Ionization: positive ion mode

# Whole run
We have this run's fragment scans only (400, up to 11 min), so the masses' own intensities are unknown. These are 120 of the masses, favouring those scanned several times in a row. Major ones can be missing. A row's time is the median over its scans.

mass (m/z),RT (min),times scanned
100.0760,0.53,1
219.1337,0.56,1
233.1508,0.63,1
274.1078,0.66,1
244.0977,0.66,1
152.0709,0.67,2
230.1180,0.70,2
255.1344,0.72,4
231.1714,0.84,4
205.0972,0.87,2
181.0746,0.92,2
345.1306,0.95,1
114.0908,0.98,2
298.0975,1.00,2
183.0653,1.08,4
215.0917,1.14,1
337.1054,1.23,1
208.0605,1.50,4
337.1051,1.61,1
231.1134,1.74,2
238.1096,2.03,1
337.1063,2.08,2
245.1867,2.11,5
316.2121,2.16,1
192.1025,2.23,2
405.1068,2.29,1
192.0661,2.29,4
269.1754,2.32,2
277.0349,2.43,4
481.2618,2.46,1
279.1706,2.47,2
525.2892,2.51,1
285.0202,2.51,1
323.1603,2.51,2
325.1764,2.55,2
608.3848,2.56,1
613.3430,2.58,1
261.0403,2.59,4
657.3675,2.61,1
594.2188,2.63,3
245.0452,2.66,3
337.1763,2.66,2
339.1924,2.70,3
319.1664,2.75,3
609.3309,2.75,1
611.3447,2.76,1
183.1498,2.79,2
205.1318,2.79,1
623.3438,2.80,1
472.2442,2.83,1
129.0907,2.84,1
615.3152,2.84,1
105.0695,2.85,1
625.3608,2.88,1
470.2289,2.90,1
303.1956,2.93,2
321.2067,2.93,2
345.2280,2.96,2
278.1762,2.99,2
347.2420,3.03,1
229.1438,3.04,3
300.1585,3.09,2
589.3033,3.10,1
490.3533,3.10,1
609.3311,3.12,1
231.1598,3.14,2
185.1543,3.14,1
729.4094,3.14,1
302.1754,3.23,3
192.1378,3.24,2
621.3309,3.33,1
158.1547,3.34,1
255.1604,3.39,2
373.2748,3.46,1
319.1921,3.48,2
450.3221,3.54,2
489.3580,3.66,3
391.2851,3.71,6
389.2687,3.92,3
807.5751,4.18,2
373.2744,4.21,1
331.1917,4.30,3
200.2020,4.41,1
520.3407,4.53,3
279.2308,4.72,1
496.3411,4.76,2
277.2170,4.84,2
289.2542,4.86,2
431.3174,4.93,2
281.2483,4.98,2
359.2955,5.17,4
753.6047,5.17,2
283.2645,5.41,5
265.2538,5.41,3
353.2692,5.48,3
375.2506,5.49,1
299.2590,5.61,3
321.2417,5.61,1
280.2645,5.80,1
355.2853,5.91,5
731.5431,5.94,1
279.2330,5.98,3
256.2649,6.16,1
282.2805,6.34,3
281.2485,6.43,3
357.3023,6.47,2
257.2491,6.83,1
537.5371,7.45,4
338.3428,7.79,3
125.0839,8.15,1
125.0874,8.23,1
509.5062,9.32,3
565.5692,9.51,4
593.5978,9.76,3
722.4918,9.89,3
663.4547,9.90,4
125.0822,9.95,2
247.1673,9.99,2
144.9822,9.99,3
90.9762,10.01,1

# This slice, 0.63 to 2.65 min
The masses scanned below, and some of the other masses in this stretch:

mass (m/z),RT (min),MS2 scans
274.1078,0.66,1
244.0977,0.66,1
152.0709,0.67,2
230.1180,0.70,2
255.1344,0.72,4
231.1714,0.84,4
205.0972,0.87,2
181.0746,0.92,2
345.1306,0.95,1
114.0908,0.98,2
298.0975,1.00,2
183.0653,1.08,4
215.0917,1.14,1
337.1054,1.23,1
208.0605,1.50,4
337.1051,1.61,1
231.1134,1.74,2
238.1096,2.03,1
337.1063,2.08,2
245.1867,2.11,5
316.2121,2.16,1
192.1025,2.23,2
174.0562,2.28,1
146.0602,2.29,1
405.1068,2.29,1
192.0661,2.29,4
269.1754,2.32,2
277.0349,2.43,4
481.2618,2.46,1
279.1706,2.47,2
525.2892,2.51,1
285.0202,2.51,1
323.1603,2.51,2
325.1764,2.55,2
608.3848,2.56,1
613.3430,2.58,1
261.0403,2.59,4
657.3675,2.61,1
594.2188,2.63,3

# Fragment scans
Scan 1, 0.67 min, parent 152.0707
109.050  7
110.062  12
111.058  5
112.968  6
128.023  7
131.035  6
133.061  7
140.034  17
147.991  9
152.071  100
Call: The ion is C8H10NO2+.

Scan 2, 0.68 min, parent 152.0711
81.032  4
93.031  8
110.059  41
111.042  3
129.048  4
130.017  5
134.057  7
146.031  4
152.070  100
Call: Ion C8H10NO2+, likely [M+H]+ of C8H9NO2; structure open. (p = 0.95).
Candidates for C8H9NO2 [M+H]+, with the chance of each: 0.47 Acetaminophen, CC(=O)Nc1ccc(O)cc1 | 0.07 3-Acetamidophenol, CC(=O)Nc1cccc(O)c1 | 0.46 other
Annotated peaks: 81.032 C5H5O+ (C3H5NO lost) | 110.059 C6H8NO+ (C2H2O lost) | 152.070 C8H10NO2+ precursor

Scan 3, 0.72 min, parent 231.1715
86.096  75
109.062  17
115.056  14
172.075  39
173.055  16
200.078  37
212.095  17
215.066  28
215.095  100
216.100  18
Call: The ion is C11H23N2O3+. A better scan would help confirm this.

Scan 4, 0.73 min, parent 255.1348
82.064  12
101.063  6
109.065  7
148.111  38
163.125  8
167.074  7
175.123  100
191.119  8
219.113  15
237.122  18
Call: Tentatively pyrraline, NC(CCCCn1c(C=O)ccc1CO)C(=O)O (C12H18N2O4, [M+H]+). (p = 0.62). Likely class: Carboxylic acids and derivatives.
Candidates for C12H18N2O4 [M+H]+, with the chance of each: 0.62 pyrraline, NC(CCCCn1c(C=O)ccc1CO)C(=O)O | 0.03 NCCCCC(C(=O)O)n1c(C=O)ccc1CO (in silico) | 0.35 other
Annotated peaks: 109.065 C7H9O+ (C5H10N2O3 lost) | 148.111 C10H14N+ (C2H5NO4 lost) | 175.123 C11H15N2+ (CH4O4 lost) | 191.119 C11H15N2O+ (CH2O2 + H2O lost) | 219.113 C12H15N2O2+ (2 H2O lost) | 237.122 C12H17N2O3+ (H2O lost)

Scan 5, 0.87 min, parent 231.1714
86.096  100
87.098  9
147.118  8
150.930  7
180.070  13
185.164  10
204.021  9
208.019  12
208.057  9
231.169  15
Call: Likely ValylIsoleucine, CCC(C)C(NC(=O)C(N)C(C)C)C(=O)O or a close isomer (C11H22N2O3, [M+H]+). (p = 0.72). Likely class: Carboxylic acids and derivatives. A better scan would help confirm this.
Annotated peaks: 86.096 C5H12N+ (C6H11NO3 lost) | 185.164 C10H21N2O+ (CH2O2 lost) | 231.169 C11H23N2O3+ precursor

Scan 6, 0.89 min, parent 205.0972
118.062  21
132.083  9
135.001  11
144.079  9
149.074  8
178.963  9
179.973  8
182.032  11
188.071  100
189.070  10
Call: [M+H]+ of C11H12N2O2, probably Tryptophan, NC(Cc1c[nH]c2ccccc12)C(=O)O. (p = 0.87). Likely class: Indoles and derivatives. A better scan would help confirm this.
Candidates for C11H12N2O2 [M+H]+, with the chance of each: 0.87 Tryptophan, NC(Cc1c[nH]c2ccccc12)C(=O)O | 0.13 other
Annotated peaks: 188.071 C11H10NO2+ (NH3 lost)

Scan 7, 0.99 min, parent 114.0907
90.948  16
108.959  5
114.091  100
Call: The ion is C6H12NO+. A better scan would help confirm this.

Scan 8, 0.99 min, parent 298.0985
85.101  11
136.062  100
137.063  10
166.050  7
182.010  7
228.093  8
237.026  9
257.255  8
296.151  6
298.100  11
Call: [M+H]+ of C11H15N5O3S; a weak lead is 5'-methylthioadenosine, CSCC1OC(n2cnc3c(N)ncnc32)C(O)C1O or something close to it. A better scan would help confirm this. (p = 0.65).
Candidates for C11H15N5O3S [M+H]+, with the chance of each: 0.27 5'-methylthioadenosine, CSCC1OC(n2cnc3c(N)ncnc32)C(O)C1O | 0.73 other
Annotated peaks: 85.101 C6H13+ | 136.062 C5H6N5+ (C6H10O3S lost) | 166.050 C8H8NO3+ (C3H8N4S lost) | 298.100 C11H16N5O3S+ precursor

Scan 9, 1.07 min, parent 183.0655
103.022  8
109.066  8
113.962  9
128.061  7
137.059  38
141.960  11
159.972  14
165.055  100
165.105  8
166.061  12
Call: Ion C9H11O4+, likely [M+H]+ of C9H10O4; structure open. (p = 0.94).
Annotated peaks: 137.059 C8H9O2+ (CH2O2 lost) | 165.055 C9H9O3+ (H2O lost) | 166.061 C9H10O3+•

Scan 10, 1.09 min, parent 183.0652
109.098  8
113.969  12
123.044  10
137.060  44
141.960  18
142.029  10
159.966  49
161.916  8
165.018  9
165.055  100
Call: The ion is C9H11O4+. (p = 0.91).
Candidates for C9H10O4 [M+H]+, with the chance of each: 0.38 3,5-Dihydroxyphenylpropionoic acid, O=C(O)CCc1cc(O)cc(O)c1 | 0.13 Dihydrocaffeic acid, O=C(O)CCc1ccc(O)c(O)c1 | 0.49 other
Annotated peaks: 123.044 C7H7O2+ (C2H4O2 lost) | 137.060 C8H9O2+ (CH2O2 lost) | 165.055 C9H9O3+ (H2O lost)

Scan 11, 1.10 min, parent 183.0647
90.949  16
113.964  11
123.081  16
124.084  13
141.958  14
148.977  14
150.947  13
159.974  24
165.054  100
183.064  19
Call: Ion C9H11O4+, likely [M+H]+ of C9H10O4; structure open.

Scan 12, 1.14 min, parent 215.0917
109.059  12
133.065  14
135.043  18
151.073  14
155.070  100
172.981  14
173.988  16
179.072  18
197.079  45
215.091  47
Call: Best ion formula, uncertain: C10H15O5+.

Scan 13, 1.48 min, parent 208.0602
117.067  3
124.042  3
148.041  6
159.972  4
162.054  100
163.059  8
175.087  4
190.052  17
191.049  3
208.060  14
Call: Ion C10H10NO4+, likely [M+H]+ of C10H9NO4; structure open. A better scan would help confirm this. (p = 0.92).
Annotated peaks: 162.054 C9H8NO2+ (CH2O2 lost) | 208.060 C10H10NO4+ precursor

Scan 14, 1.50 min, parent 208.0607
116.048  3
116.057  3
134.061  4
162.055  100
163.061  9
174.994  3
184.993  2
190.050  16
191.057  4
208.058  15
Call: Ion C10H10NO4+, likely [M+H]+ of C10H9NO4; structure open. (p = 0.97).
Candidates for C10H9NO4 [M+H]+, with the chance of each: 0.08 2-(6-hydroxy-2-oxo-1,3-dihydroindol-3-yl)acetic acid, O=C(O)CC1C(=O)Nc2cc(O)ccc21 | 0.07 2-(7-hydroxy-2-oxo-1,3-dihydroindol-3-yl)acetic acid, O=C(O)CC1C(=O)Nc2c(O)cccc21 | 0.05 2-(5-hydroxy-2-oxo-1,3-dihydroindol-3-yl)acetic acid, O=C(O)CC1C(=O)Nc2ccc(O)cc21 (in silico) | 0.80 other
Annotated peaks: 162.055 C9H8NO2+ (CH2O2 lost) | 190.050 C10H8NO3+ (H2O lost) | 208.058 C10H10NO4+ precursor

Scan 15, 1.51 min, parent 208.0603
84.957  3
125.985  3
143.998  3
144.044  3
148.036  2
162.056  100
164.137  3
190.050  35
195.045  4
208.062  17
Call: Ion C10H10NO4+, likely [M+H]+ of C10H9NO4; structure open. (p = 0.96).
Candidates for C10H9NO4 [M+H]+, with the chance of each: 0.08 2-(6-hydroxy-2-oxo-1,3-dihydroindol-3-yl)acetic acid, O=C(O)CC1C(=O)Nc2cc(O)ccc21 | 0.07 2-(7-hydroxy-2-oxo-1,3-dihydroindol-3-yl)acetic acid, O=C(O)CC1C(=O)Nc2c(O)cccc21 | 0.05 2-(5-hydroxy-2-oxo-1,3-dihydroindol-3-yl)acetic acid, O=C(O)CC1C(=O)Nc2ccc(O)cc21 (in silico) | 0.80 other
Annotated peaks: 162.056 C9H8NO2+ (CH2O2 lost) | 190.050 C10H8NO3+ (H2O lost) | 208.062 C10H10NO4+ precursor

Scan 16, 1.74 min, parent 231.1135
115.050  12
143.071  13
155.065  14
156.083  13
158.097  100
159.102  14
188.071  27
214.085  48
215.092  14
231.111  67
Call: [M+H]+ of C13H14N2O2, probably Tetrahydroharman-3-carboxylic acid, CC1NC(C(=O)O)Cc2c1[nH]c1ccccc21. (p = 0.79). Likely class: Harmala alkaloids. A better scan would help confirm this.
Candidates for C13H14N2O2 [M+H]+, with the chance of each: 0.79 Tetrahydroharman-3-carboxylic acid, CC1NC(C(=O)O)Cc2c1[nH]c1ccccc21 | 0.21 other
Annotated peaks: 115.050 C4H7N2O2+ (C9H8 lost) | 158.097 C11H12N+ (C2H3NO2 lost) | 188.071 C11H10NO2+ (C2H5N lost) | 214.085 C13H12NO2+ (NH3 lost) | 231.111 C13H15N2O2+ precursor

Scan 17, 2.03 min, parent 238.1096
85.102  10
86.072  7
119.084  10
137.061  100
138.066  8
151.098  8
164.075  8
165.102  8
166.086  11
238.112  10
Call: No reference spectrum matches. No confident formula. Fragments with one fitting formula: 85.102 C6H13+.

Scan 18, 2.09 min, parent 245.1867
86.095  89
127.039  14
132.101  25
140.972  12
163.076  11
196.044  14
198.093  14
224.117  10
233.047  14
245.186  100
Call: Ion C12H25N2O3+, likely [M+H]+ of C12H24N2O3; structure open. (p = 0.85). Likely class: Carboxylic acids and derivatives.
Candidates for C12H24N2O3 [M+H]+, with the chance of each: 0.09 Leucylleucine, CC(C)CC(N)C(=O)NC(CC(C)C)C(=O)O | 0.06 H-Leu-Ile-OH, CCC(C)C(NC(=O)C(N)CC(C)C)C(=O)O | 0.03 4-methyl-2-(pentylcarbamoylamino)pentanoic acid, CCCCCNC(=O)NC(CC(C)C)C(=O)O | 0.82 other
Annotated peaks: 86.095 C5H12N+ (C7H13NO3 lost) | 127.039 C6H7O3+ | 132.101 C6H14NO2+ (C6H11NO lost) | 245.186 C12H25N2O3+ precursor

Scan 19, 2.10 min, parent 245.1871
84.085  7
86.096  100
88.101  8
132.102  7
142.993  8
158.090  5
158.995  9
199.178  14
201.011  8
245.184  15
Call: Ion C12H25N2O3+, likely [M+H]+ of C12H24N2O3; structure open. (p = 0.84). Likely class: Carboxylic acids and derivatives. A better scan would help confirm this.
Annotated peaks: 86.096 C5H12N+ (C7H13NO3 lost) | 132.102 C6H14NO2+ (C6H11NO lost) | 245.184 C12H25N2O3+ precursor

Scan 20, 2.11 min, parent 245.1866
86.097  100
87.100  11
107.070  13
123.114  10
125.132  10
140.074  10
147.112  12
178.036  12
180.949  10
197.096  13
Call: [M+H]+ of C12H24N2O3; a weak lead is Leucylleucine, CC(C)CC(N)C(=O)NC(CC(C)C)C(=O)O or something close to it. (p = 0.55). Likely class: Carboxylic acids and derivatives.
Candidates for C12H24N2O3 [M+H]+, with the chance of each: 0.16 Leucylleucine, CC(C)CC(N)C(=O)NC(CC(C)C)C(=O)O | 0.05 H-Leu-Ile-OH, CCC(C)C(NC(=O)C(N)CC(C)C)C(=O)O | 0.79 other
Annotated peaks: 86.097 C5H12N+ (C7H13NO3 lost) | 107.070 C4H11O3+ (C8H14N2 lost) | 125.132 C9H17+ (C3H8N2O3 lost) | 147.112 C6H15N2O2+ (C6H10O lost)

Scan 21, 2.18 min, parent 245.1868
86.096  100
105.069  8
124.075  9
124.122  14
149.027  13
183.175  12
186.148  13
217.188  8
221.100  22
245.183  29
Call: Ion C12H25N2O3+, likely [M+H]+ of C12H24N2O3; structure open. (p = 0.81). Likely class: Carboxylic acids and derivatives. A better scan would help confirm this.
Annotated peaks: 86.096 C5H12N+ (C7H13NO3 lost) | 105.069 C8H9+ | 124.075 C7H10NO+ | 186.148 C10H20NO2+ (C2H5NO lost) | 245.183 C12H25N2O3+ precursor

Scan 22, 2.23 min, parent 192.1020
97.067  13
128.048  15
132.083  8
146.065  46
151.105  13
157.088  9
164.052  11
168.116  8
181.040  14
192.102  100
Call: Best ion formula, uncertain: C11H14NO2+. Some main peaks are unassigned, so the spectrum may be mixed.

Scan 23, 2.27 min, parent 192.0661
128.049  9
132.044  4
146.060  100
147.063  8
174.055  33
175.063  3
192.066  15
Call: [M+H]+ of C10H9NO3, probably (2-oxo-2,3-dihydro-1H-indol-3-yl)acetic acid, O=C(O)CC1C(O)=Nc2ccccc21. (p = 0.78). Likely class: Indoles and derivatives.
Candidates for C10H9NO3 [M+H]+, with the chance of each: 0.78 (2-oxo-2,3-dihydro-1H-indol-3-yl)acetic acid, O=C(O)CC1C(O)=Nc2ccccc21 | 0.03 4-hydroxy-1,2-dihydroquinoline-2-carboxylic acid, O=C(O)C1C=C(O)c2ccccc2N1 | 0.19 other
Annotated peaks: 128.049 C9H6N+ (CH2O2 + H2O lost) | 132.044 C8H6NO+ (*C1C(O)=Nc2ccccc21) | 146.060 C9H8NO+ (CH2O2 lost) | 174.055 C10H8NO2+ (H2O lost) | 192.066 C10H10NO3+ precursor

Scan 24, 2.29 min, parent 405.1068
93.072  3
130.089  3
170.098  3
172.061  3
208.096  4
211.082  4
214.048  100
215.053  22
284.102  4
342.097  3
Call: Elutes with scan 23, and together they fit one molecule, C10H9NO3, as [M+H]+ there and [2M+Na]+ here. [2M+Na]+ of C10H9NO3, probably (2-oxo-2,3-dihydro-1H-indol-3-yl)acetic acid, O=C(O)CC1C(O)=Nc2ccccc21. (p = 0.73). Likely class: Indoles and derivatives. Another ion of the same compound would help confirm this.
Annotated peaks: 214.048 C10H9NNaO3+ (C10H9NO3 lost)

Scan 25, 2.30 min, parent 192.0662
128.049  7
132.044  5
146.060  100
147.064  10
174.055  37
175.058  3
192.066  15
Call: [M+H]+ of C10H9NO3, probably (2-oxo-2,3-dihydro-1H-indol-3-yl)acetic acid, O=C(O)CC1C(O)=Nc2ccccc21. (p = 0.78). Likely class: Indoles and derivatives.
Candidates for C10H9NO3 [M+H]+, with the chance of each: 0.78 (2-oxo-2,3-dihydro-1H-indol-3-yl)acetic acid, O=C(O)CC1C(O)=Nc2ccccc21 | 0.03 4-hydroxy-1,2-dihydroquinoline-2-carboxylic acid, O=C(O)C1C=C(O)c2ccccc2N1 | 0.19 other
Annotated peaks: 128.049 C9H6N+ (CH2O2 + H2O lost) | 132.044 C8H6NO+ (*C1C(O)=Nc2ccccc21) | 146.060 C9H8NO+ (CH2O2 lost) | 174.055 C10H8NO2+ (H2O lost) | 192.066 C10H10NO3+ precursor

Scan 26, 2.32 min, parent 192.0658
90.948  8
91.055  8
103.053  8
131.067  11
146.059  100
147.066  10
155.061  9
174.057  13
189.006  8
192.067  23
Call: [M+H]+ of C10H9NO3, probably (2-oxo-2,3-dihydro-1H-indol-3-yl)acetic acid, O=C(O)CC1C(O)=Nc2ccccc21. (p = 0.73). Likely class: Indoles and derivatives. A better scan would help confirm this.
Candidates for C10H9NO3 [M+H]+, with the chance of each: 0.73 (2-oxo-2,3-dihydro-1H-indol-3-yl)acetic acid, O=C(O)CC1C(O)=Nc2ccccc21 | 0.03 4-hydroxy-1,2-dihydroquinoline-2-carboxylic acid, O=C(O)C1C=C(O)c2ccccc2N1 | 0.24 other
Annotated peaks: 91.055 C7H7+ benzyl/tropylium | 146.059 C9H8NO+ (CH2O2 lost) | 192.067 C10H10NO3+ precursor

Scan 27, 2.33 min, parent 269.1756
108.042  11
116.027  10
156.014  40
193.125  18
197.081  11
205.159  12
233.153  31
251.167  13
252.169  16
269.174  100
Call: Best ion formula, uncertain: C15H25O4+.

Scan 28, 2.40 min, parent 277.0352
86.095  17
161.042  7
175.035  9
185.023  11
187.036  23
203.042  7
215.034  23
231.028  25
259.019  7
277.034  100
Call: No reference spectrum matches. No confident formula. Mass differences fit CH2O2 to 231.028.

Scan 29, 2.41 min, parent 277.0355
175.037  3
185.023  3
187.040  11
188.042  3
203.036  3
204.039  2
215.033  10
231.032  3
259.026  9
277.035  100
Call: Best ion formula, uncertain: C13H9O7+.

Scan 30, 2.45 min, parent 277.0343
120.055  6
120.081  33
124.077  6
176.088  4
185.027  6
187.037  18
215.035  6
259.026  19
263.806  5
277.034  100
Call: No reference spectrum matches. No confident formula. Fragments with one fitting formula: 120.055 C6H6N3+.

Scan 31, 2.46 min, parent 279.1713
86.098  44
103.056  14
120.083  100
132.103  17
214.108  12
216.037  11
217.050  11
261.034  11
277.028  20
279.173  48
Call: Ion C15H23N2O3+, likely [M+H]+ of C15H22N2O3; structure open. Some main peaks are unassigned, so the spectrum may be mixed.

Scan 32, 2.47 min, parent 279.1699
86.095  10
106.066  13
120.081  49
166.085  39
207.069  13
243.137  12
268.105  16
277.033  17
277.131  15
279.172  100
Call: Ion C15H23N2O3+, likely [M+H]+ of C15H22N2O3; structure open.

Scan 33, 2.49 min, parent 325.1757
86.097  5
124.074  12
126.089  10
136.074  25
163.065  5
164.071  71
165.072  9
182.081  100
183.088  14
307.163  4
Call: Ion C16H25N2O5+, likely [M+H]+ of C16H24N2O5; structure open. A better scan would help confirm this. (p = 0.71).
Annotated peaks: 86.097 C5H12N+ | 164.071 C9H10NO2+ (C7H15NO3 lost) | 182.081 C9H12NO3+ (C7H13NO2 lost) | 183.088 C9H13NO3+• | 307.163 C16H23N2O4+ (H2O lost)

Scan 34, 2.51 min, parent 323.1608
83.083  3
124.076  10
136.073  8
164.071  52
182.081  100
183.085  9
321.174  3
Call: Best ion formula, uncertain: C16H23N2O5+. (p = 0.51).
Annotated peaks: 124.076 C7H10NO+ (C9H13NO4 lost) | 164.071 C9H10NO2+ (C7H13NO3 lost) | 182.081 C9H12NO3+ (C7H11NO2 lost)

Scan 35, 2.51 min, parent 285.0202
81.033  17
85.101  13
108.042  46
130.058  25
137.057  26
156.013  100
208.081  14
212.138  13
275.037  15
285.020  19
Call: Best ion formula, uncertain: C10H10ClN4O2S+.

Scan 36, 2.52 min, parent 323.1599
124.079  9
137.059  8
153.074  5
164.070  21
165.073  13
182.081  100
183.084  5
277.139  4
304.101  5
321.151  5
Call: Best ion formula, uncertain: C16H23N2O5+. A better scan would help confirm this. (p = 0.77).
Annotated peaks: 137.059 C8H9O2+ (C8H14N2O3 lost) | 164.070 C9H10NO2+ (C7H13NO3 lost) | 182.081 C9H12NO3+ (C7H11NO2 lost)

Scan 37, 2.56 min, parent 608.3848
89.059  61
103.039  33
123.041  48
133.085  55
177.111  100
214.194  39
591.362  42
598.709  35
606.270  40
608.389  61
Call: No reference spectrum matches. No confident formula. Fragments with one fitting formula: 103.039 C4H7O3+, 89.059 C4H9O2+. Often a marker: 89.059 (polyethylene glycol unit); isomers are possible.

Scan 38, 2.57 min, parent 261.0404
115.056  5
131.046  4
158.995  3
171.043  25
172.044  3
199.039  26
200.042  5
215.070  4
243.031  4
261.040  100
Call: Ion C13H9O6+, likely [M+H]+ of C13H8O6; structure open. (p = 0.83).
Candidates for C13H8O6 [M+H]+, with the chance of each: 0.25 Urolithin D, O=c1oc2c(O)c(O)ccc2c2cc(O)c(O)cc12 | 0.04 naphthalene-1,4,5-tricarboxylic acid, O=C(O)c1ccc(C(=O)O)c2c(C(=O)O)cccc12 | 0.03 benzo[g][1,3]benzodioxole-5,6-dicarboxylic acid, O=C(O)c1cccc2c3c(cc(C(=O)O)c12)OCO3 | 0.68 other
Annotated peaks: 171.043 C11H7O2+ (C2H2O4 lost) | 199.039 C12H7O3+ (CH2O3 lost) | 261.040 C13H9O6+ precursor

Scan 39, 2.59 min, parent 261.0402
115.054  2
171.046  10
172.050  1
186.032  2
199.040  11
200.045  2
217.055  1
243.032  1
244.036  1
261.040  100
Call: The ion is C13H9O6+. A better scan would help confirm this.

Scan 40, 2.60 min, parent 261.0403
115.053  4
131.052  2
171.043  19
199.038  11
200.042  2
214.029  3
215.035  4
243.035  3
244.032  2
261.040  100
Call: Ion C13H9O6+, likely [M+H]+ of C13H8O6; structure open. (p = 0.83).
Candidates for C13H8O6 [M+H]+, with the chance of each: 0.07 Urolithin D, O=c1oc2c(O)c(O)ccc2c2cc(O)c(O)cc12 | 0.04 naphthalene-1,4,5-tricarboxylic acid, O=C(O)c1ccc(C(=O)O)c2c(C(=O)O)cccc12 | 0.89 other
Annotated peaks: 115.053 C9H7+ (C4H2O6 lost) | 171.043 C11H7O2+ (C2H2O4 lost) | 199.038 C12H7O3+ (CH2O3 lost) | 261.040 C13H9O6+ precursor

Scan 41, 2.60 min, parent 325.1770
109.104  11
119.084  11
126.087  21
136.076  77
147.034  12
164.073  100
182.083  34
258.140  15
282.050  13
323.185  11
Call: Best ion formula, uncertain: C16H25N2O5+. A better scan would help confirm this. Some main peaks are unassigned, so the spectrum may be mixed.

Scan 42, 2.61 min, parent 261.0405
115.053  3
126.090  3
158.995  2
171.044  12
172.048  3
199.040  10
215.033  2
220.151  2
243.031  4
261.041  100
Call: Ion C13H9O6+, likely [M+H]+ of C13H8O6; structure open.

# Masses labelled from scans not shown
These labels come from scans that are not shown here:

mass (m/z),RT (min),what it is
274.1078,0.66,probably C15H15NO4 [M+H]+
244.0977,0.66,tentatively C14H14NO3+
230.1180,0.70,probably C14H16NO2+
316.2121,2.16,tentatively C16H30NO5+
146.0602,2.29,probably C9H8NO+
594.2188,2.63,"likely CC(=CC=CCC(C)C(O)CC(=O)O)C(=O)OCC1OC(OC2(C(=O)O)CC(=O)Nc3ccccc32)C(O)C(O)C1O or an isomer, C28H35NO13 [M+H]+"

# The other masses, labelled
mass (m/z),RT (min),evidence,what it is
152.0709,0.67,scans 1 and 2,probably C8H9NO2 [M+H]+
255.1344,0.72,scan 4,"tentatively pyrraline, C12H18N2O4 [M+H]+"
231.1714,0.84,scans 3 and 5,"likely ValylIsoleucine or an isomer, C11H22N2O3 [M+H]+"
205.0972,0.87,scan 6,"likely Tryptophan, C11H12N2O2 [M+H]+"
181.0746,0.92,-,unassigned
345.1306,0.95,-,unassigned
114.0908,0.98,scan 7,probably C6H12NO+
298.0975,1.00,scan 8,"tentatively 5'-methylthioadenosine or an isomer, C11H15N5O3S [M+H]+"
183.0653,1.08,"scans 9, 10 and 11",probably C9H10O4 [M+H]+
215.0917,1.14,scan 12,tentatively C10H15O5+
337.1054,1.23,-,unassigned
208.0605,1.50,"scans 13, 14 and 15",probably C10H9NO4 [M+H]+
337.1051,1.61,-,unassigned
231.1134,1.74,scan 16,"likely Tetrahydroharman-3-carboxylic acid, C13H14N2O2 [M+H]+"
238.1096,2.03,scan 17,unassigned
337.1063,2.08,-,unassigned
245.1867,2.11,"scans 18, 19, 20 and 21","tentatively Leucylleucine or an isomer, C12H24N2O3 [M+H]+"
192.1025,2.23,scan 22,tentatively C11H14NO2+ (the spectrum may be mixed)
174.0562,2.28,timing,"probably [M+H-H2O]+ of the molecule that gives 192.0661 (likely (2-oxo-2,3-dihydro-1H-indol-3-yl)acetic acid)"
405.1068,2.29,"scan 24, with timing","probably [2M+Na]+ of the molecule that gives 192.0661 (likely (2-oxo-2,3-dihydro-1H-indol-3-yl)acetic acid)"
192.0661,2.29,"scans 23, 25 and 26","likely (2-oxo-2,3-dihydro-1H-indol-3-yl)acetic acid, C10H9NO3 [M+H]+"
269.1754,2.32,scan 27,tentatively C15H25O4+
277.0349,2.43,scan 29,tentatively C13H9O7+
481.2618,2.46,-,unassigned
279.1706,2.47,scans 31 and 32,probably C15H22N2O3 [M+H]+ (the spectrum may be mixed)
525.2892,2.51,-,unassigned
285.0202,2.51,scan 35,tentatively C10H10ClN4O2S+
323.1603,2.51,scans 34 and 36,tentatively C16H23N2O5+
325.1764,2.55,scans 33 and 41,probably C16H24N2O5 [M+H]+
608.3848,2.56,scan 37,unassigned
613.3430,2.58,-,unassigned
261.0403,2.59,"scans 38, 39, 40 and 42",probably C13H8O6 [M+H]+
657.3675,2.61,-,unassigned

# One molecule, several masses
- At 2.29 min, 3 masses probably come from one molecule, likely (2-oxo-2,3-dihydro-1H-indol-3-yl)acetic acid (C10H9NO3): 192.0661 [M+H]+, 174.0562 [M+H-H2O]+ and 405.1068 [2M+Na]+.